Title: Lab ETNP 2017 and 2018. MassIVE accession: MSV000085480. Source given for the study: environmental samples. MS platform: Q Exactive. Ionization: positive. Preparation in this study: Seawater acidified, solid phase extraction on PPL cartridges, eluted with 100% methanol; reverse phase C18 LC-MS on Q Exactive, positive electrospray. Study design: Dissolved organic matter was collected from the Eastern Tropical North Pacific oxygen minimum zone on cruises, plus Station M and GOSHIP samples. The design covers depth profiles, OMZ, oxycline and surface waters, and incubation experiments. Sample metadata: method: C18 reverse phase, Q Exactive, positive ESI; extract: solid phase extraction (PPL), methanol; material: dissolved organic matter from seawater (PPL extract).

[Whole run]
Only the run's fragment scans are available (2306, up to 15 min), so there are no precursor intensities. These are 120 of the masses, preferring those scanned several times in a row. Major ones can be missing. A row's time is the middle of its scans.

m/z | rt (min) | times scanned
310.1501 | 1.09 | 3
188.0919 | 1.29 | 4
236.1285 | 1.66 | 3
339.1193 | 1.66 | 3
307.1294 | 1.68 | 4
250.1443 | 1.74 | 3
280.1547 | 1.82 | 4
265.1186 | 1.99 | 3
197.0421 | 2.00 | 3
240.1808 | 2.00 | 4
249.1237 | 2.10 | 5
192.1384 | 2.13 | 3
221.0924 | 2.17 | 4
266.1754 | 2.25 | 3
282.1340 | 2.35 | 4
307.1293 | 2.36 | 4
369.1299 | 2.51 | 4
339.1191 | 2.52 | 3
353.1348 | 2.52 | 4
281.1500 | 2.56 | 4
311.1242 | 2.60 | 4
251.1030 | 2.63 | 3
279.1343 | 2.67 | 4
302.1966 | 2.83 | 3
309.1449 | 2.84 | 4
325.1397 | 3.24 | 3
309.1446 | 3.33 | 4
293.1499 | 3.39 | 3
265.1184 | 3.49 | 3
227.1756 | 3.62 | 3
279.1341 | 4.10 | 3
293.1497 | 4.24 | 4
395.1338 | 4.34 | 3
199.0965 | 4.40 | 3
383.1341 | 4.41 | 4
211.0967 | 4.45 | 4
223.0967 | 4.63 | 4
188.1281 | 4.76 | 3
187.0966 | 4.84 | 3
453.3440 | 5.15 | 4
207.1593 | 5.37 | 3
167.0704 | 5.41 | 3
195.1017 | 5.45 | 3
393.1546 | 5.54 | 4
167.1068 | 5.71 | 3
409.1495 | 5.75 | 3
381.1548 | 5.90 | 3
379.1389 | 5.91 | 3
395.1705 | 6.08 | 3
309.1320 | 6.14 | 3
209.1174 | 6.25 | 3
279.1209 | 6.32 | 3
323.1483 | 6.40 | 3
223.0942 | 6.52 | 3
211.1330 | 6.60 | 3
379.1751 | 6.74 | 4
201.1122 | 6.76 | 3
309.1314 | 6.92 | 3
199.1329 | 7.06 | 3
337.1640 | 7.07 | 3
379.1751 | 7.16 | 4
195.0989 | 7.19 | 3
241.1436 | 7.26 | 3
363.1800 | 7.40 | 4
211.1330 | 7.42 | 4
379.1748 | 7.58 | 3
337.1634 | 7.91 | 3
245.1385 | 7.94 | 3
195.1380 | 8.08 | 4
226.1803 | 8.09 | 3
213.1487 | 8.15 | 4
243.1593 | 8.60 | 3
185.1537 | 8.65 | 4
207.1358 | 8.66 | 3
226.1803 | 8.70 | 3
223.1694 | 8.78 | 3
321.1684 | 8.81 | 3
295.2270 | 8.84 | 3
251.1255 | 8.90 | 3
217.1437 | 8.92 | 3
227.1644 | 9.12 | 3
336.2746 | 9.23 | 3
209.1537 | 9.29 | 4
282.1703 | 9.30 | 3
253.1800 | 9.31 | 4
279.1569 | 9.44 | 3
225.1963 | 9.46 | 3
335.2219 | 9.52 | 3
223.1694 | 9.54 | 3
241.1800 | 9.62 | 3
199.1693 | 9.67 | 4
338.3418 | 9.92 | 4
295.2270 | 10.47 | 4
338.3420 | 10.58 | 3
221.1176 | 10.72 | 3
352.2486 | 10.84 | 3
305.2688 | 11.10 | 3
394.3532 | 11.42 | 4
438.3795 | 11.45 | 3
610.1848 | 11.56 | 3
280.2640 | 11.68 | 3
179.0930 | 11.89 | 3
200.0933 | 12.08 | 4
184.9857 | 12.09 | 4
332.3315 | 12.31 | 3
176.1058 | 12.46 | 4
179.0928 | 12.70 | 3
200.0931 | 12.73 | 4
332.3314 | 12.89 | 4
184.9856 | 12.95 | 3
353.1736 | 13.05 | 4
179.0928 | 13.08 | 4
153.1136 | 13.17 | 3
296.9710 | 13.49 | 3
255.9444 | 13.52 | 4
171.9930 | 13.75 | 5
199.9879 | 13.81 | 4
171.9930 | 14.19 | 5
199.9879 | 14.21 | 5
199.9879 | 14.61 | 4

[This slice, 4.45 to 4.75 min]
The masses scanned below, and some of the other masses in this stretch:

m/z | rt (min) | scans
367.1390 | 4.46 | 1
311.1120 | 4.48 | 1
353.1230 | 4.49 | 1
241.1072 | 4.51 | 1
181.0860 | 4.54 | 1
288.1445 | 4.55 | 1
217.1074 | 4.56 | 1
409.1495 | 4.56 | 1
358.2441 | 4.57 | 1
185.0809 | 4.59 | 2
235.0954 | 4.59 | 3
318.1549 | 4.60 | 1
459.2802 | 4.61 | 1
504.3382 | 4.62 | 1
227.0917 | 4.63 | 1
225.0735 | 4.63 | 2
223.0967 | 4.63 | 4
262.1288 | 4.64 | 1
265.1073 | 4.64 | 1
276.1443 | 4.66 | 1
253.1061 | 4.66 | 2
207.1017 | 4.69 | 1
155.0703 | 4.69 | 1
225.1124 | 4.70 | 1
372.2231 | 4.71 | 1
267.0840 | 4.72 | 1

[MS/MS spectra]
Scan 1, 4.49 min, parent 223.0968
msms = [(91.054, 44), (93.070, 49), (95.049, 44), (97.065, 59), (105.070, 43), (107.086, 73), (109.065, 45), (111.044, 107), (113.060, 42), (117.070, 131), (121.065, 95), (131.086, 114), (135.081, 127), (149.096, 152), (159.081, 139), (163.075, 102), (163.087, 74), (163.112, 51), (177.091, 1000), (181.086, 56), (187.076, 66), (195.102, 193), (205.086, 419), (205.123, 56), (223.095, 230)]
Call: Level 3: related to the [M+H]+ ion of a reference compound, CC(C(=O)O)=C1CCC2(C)CCC(=O)C(C)C2C1=O, with -C3H6 (-42.0470 Da). (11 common, 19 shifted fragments) So [M+H]+ of C12H14O4. Treat the relationship as a lead only.
Peak assignments: 91.054: C7H7+ | 93.070: C7H9+ | 95.049: C6H7O+ | 97.065: C6H9O+ | 105.070: C8H9+ | 107.086: C8H11+ | 109.065: C7H9O+ | 117.070: C9H9+ | 121.065: C8H9O+ | 131.086: C10H11+ loss of C2H4O4 | 135.081: C9H11O+ loss of C3H4O3 | 149.096: C10H13O+ loss of C2H2O3 | 159.081: C11H11O+ loss of CH2O2 + H2O | 163.075: C10H11O2+ loss of C2H4O2 | 177.091: C11H13O2+ loss of CH2O2 | 187.076: C12H11O2+ loss of 2 H2O | 195.102: C11H15O3+ loss of CO | 205.086: C12H13O3+ loss of H2O | 223.095: precursor

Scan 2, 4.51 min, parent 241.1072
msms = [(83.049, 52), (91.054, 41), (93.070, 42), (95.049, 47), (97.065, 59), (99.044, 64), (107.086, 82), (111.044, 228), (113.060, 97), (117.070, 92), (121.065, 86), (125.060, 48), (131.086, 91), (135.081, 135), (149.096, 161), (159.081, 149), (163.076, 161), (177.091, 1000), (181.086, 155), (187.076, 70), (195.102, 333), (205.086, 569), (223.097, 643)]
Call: Likely formula C12H16O5 ([M+H]+, ion C12H17O5+).
Peak assignments: 83.049: C5H7O+ | 91.054: C7H7+ | 93.070: C7H9+ | 95.049: C6H7O+ | 97.065: C6H9O+ | 99.044: C5H7O2+ | 107.086: C8H11+ | 111.044: C6H7O2+ | 113.060: C6H9O2+ | 117.070: C9H9+ | 121.065: C8H9O+ | 125.060: C7H9O2+ | 131.086: C10H11+ | 135.081: C9H11O+ | 149.096: C10H13O+ loss of C2H4O4 | 159.081: C11H11O+ | 163.076: C10H11O2+ loss of C2H6O3 | 177.091: C11H13O2+ loss of CH2O2 + H2O | 181.086: C10H13O3+ loss of C2H4O2 | 187.076: C12H11O2+ loss of 3 H2O | 195.102: C11H15O3+ loss of CH2O2 | 205.086: C12H13O3+ loss of 2 H2O | 223.097: C12H15O4+ loss of H2O

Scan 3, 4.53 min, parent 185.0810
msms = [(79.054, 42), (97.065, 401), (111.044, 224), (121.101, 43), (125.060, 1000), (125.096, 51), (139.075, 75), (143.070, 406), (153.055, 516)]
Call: Ion formula C9H13O4+; adduct and structure open.
Peak assignments: 79.054: C6H7+ | 97.065: C6H9O+ loss of C3H4O3 | 111.044: C6H7O2+ loss of C3H6O2 | 125.060: C7H9O2+ loss of C2H4O2 | 139.075: C8H11O2+ loss of CH2O2 | 143.070: C7H11O3+ loss of C2H2O | 153.055: C8H9O3+ loss of CH4O

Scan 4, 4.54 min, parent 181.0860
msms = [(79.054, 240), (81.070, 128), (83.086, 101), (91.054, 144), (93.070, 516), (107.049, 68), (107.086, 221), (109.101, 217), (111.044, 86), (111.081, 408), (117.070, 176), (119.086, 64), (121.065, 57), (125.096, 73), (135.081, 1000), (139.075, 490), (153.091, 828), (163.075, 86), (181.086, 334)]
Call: Ion formula C10H13O3+; adduct and structure open.
Peak assignments: 79.054: C6H7+ | 81.070: C6H9+ | 83.086: C6H11+ loss of C4H2O3 | 91.054: C7H7+ loss of C3H6O3 | 93.070: C7H9+ loss of C3H4O3 | 107.049: C7H7O+ loss of C3H6O2 | 107.086: C8H11+ loss of C2H2O3 | 109.101: C8H13+ loss of C2O3 | 111.044: C6H7O2+ loss of C4H6O | 111.081: C7H11O+ loss of C3H2O2 | 117.070: C9H9+ loss of CH2O2 + H2O | 119.086: C9H11+ loss of CH2O3 | 121.065: C8H9O+ loss of C2H4O2 | 125.096: C8H13O+ loss of C2O2 | 135.081: C9H11O+ loss of CH2O2 | 139.075: C8H11O2+ loss of C2H2O | 153.091: C9H13O2+ loss of CO | 163.075: C10H11O2+ loss of H2O | 181.086: precursor

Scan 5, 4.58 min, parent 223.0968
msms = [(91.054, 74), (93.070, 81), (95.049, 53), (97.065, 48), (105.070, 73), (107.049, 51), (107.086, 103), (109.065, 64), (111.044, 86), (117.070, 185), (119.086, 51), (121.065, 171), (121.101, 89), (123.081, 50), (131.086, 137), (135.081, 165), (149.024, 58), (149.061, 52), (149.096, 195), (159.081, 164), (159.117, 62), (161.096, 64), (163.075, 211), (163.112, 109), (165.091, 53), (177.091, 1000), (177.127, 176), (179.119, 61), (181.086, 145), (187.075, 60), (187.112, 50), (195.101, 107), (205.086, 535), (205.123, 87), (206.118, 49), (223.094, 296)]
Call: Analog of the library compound (CC(C(=O)O)=C1CCC2(C)CCC(=O)C(C)C2C1=O); mass difference -42.0470, -C3H6. 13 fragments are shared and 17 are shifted. So [M+H]+ of C12H14O4. The link is tentative.
Peak assignments: 91.054: C7H7+ | 93.070: C7H9+ | 95.049: C6H7O+ | 97.065: C6H9O+ | 105.070: C8H9+ | 107.049: C7H7O+ | 107.086: C8H11+ | 109.065: C7H9O+ | 117.070: C9H9+ | 119.086: C9H11+ | 121.065: C8H9O+ | 121.101: C9H13+ | 123.081: C8H11O+ | 131.086: C10H11+ loss of C2H4O4 | 135.081: C9H11O+ loss of C3H4O3 | 149.061: C9H9O2+ loss of C3H6O2 | 149.096: C10H13O+ loss of C2H2O3 | 159.081: C11H11O+ loss of CH2O2 + H2O | 161.096: C11H13O+ loss of CH2O3 | 163.075: C10H11O2+ loss of C2H4O2 | 177.091: C11H13O2+ loss of CH2O2 | 187.075: C12H11O2+ loss of 2 H2O | 195.101: C11H15O3+ loss of CO | 205.086: C12H13O3+ loss of H2O

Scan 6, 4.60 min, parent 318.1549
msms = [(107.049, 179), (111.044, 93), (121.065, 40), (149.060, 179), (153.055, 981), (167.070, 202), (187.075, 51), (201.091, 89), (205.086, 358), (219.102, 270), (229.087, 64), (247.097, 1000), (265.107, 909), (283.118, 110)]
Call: Likely formula C14H20O7 ([M+NH4]+, ion C14H24NO7+).
Peak assignments: 107.049: C7H7O+ | 111.044: C6H7O2+ | 121.065: C8H9O+ | 149.060: C9H9O2+ | 153.055: C8H9O3+ | 167.070: C9H11O3+ | 187.075: C12H11O2+ | 201.091: C13H13O2+ | 205.086: C12H13O3+ | 219.102: C13H15O3+ | 229.087: C14H13O3+ | 247.097: C14H15O4+ | 265.107: C14H17O5+ loss of 2 H2O + NH3 | 283.118: C14H19O6+ loss of H2O + NH3

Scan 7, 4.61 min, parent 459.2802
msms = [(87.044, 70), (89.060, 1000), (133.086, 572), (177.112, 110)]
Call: Ion formula C20H43O11+; adduct and structure open. Class: Organooxygen compounds.
Peak assignments: 87.044: C4H7O2+ | 89.060: C4H9O2+ | 133.086: C6H13O3+ | 177.112: C8H17O4+

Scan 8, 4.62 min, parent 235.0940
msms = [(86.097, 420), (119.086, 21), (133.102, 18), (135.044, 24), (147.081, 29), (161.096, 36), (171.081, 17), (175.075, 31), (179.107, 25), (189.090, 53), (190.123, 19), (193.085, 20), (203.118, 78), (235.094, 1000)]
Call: Small ions: 119.086 C9H11+, 86.097 C5H12N+. Formula: undetermined. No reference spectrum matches.

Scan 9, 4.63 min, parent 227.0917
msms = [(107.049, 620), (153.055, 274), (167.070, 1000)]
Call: Ion formula C11H15O5+; adduct and structure open.
Peak assignments: 107.049: C7H7O+ | 153.055: C8H9O3+ loss of C3H6O2 | 167.070: C9H11O3+ loss of C2H4O2

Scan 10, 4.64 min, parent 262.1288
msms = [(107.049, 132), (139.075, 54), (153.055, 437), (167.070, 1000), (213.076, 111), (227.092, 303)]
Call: Likely formula C11H16O6 ([M+NH4]+, ion C11H20NO6+).
Peak assignments: 107.049: C7H7O+ | 139.075: C8H11O2+ | 153.055: C8H9O3+ | 167.070: C9H11O3+ | 213.076: C10H13O5+ | 227.092: C11H15O5+ loss of H2O + NH3

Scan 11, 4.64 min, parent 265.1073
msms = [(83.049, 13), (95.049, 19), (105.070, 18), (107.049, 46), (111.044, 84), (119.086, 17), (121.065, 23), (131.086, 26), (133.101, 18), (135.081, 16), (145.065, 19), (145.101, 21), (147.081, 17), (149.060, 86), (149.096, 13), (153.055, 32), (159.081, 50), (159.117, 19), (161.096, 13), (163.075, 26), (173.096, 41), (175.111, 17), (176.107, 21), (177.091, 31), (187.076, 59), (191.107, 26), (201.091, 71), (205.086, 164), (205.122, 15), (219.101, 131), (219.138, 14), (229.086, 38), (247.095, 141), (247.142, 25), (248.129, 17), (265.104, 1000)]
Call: Elutes with scan 6, and together they fit one molecule, C14H20O7, as [M+NH4]+ there and [M+H-2H2O]+ here. Going by this scan only: Losses from the precursor: 2 H2O to 229.086, CH2O2 to 219.101, C2H4O2 to 205.086, CH2O2 + H2O to 201.091. Small ions: 159.117 C12H15+, 153.055 C8H9O3+, 145.101 C11H13+, 135.081 C9H11O+, 133.101 C10H13+, 131.086 C10H11+, 121.065 C8H9O+, 119.086 C9H11+, 111.044 C6H7O2+, 107.049 C7H7O+, 105.070 C8H9+, 95.049 C6H7O+, 83.049 C5H7O+. Formula: undetermined. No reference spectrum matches.

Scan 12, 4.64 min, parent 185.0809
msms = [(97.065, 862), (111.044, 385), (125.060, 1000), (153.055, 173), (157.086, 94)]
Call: Ion formula C9H13O4+; adduct and structure open.
Peak assignments: 97.065: C6H9O+ loss of C3H4O3 | 111.044: C6H7O2+ loss of C3H6O2 | 125.060: C7H9O2+ loss of C2H4O2 | 153.055: C8H9O3+ loss of CH4O | 157.086: C8H13O3+ loss of CO

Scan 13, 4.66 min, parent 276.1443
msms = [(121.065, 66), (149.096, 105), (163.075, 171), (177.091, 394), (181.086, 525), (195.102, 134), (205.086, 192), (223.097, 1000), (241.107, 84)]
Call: Ion formula C12H22NO6+; adduct and structure open.
Peak assignments: 121.065: C8H9O+ | 149.096: C10H13O+ | 163.075: C10H11O2+ | 177.091: C11H13O2+ | 181.086: C10H13O3+ | 195.102: C11H15O3+ | 205.086: C12H13O3+ | 223.097: C12H15O4+ loss of 2 H2O + NH3 | 241.107: C12H17O5+ loss of H2O + NH3

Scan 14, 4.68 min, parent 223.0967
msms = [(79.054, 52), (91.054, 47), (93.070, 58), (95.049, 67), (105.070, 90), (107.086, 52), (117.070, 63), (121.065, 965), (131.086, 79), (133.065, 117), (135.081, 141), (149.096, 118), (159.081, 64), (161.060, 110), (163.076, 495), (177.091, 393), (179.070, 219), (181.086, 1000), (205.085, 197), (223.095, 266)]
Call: Ion formula C12H15O4+; adduct and structure open.
Peak assignments: 79.054: C6H7+ | 91.054: C7H7+ | 93.070: C7H9+ | 95.049: C6H7O+ | 105.070: C8H9+ | 107.086: C8H11+ | 117.070: C9H9+ | 121.065: C8H9O+ | 131.086: C10H11+ loss of C2H4O4 | 133.065: C9H9O+ loss of C3H6O3 | 135.081: C9H11O+ loss of C3H4O3 | 149.096: C10H13O+ loss of C2H2O3 | 159.081: C11H11O+ loss of CH2O2 + H2O | 161.060: C10H9O2+ loss of C2H6O2 | 163.076: C10H11O2+ loss of C2H4O2 | 177.091: C11H13O2+ loss of CH2O2 | 179.070: C10H11O3+ loss of C2H4O | 181.086: C10H13O3+ loss of C2H2O | 205.085: C12H13O3+ loss of H2O | 223.095: precursor

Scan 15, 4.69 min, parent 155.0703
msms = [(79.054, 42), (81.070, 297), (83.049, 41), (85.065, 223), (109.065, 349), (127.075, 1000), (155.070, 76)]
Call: Ion formula C8H11O3+; adduct and structure open.
Peak assignments: 79.054: C6H7+ loss of C2H4O3 | 81.070: C6H9+ loss of C2H2O3 | 83.049: C5H7O+ loss of C3H4O2 | 85.065: C5H9O+ loss of C3H2O2 | 109.065: C7H9O+ loss of CH2O2 | 127.075: C7H11O2+ loss of CO | 155.070: precursor

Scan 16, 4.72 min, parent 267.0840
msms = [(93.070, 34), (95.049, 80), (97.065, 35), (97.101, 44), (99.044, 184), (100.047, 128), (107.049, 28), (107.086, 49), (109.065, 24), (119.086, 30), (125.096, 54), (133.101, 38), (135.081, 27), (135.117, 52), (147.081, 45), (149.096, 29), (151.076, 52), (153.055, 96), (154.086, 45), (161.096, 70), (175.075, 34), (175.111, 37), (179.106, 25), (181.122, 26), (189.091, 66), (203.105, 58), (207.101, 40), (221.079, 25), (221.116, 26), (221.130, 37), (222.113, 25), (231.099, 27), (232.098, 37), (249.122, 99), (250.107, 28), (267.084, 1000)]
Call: Appears at about the same time as scan 10, and the two masses fit one molecule, C11H16O6, as [M+NH4]+ there and [M+Na]+ here. So this ion is probably C11H16NaO6+.
Peak assignments: 93.070: C7H9+ | 95.049: C6H7O+ | 97.065: C6H9O+ | 97.101: C7H13+ | 99.044: C5H7O2+ | 107.049: C7H7O+ | 107.086: C8H11+ | 109.065: C7H9O+ | 119.086: C9H11+ | 125.096: C8H13O+ | 135.081: C9H11O+ | 147.081: C10H11O+ | 149.096: C10H13O+ | 151.076: C9H11O2+ | 153.055: C8H9O3+ | 175.075: C11H11O2+ | 221.079: C10H14NaO4+ loss of CH2O2 | 267.084: precursor

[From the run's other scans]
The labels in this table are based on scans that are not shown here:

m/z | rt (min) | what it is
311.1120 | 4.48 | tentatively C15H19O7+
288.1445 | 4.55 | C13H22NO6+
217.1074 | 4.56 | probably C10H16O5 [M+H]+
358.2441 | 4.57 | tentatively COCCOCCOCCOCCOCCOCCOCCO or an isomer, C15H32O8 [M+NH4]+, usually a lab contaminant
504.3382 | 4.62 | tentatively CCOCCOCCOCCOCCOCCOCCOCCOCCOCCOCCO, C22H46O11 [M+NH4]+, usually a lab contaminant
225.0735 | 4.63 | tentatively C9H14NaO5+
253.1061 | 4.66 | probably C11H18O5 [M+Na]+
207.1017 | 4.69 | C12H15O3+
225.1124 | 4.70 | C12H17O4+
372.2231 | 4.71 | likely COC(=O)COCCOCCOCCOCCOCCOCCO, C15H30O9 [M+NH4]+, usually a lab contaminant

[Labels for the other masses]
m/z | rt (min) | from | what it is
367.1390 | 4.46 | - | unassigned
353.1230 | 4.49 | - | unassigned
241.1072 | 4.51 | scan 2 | probably C12H16O5 [M+H]+
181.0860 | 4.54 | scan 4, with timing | probably [M+H-2H2O]+ of the molecule that gives 217.1074 (C10H16O5)
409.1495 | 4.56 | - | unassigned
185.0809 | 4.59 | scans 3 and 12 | C9H13O4+
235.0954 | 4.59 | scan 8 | unassigned
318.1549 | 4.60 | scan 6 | probably C14H20O7 [M+NH4]+
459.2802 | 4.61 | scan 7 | C20H43O11+, in a PEG-type series, so probably a contaminant
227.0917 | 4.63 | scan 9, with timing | probably [M+H-H2O]+ of the molecule that gives 262.1288 (C11H16O6)
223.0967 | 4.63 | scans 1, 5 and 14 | probably C12H14O4 [M+H]+
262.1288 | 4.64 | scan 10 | probably C11H16O6 [M+NH4]+
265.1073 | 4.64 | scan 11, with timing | probably [M+H-2H2O]+ of the molecule that gives 318.1549 (C14H20O7)
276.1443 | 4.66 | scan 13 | C12H22NO6+
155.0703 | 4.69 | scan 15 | C8H11O3+
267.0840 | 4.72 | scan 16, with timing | probably [M+Na]+ of the molecule that gives 262.1288 (C11H16O6)

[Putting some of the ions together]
- At 4.56 min, 2 masses probably come from one molecule, C10H16O5: 217.1074 [M+H]+ and 181.0860 [M+H-2H2O]+.
- At 4.60 min, 2 masses probably come from one molecule, C14H20O7: 318.1549 [M+NH4]+ and 265.1073 [M+H-2H2O]+.
- At 4.64 min, 3 masses probably come from one molecule, C11H16O6: 262.1288 [M+NH4]+, 267.0840 [M+Na]+ and 227.0917 [M+H-H2O]+.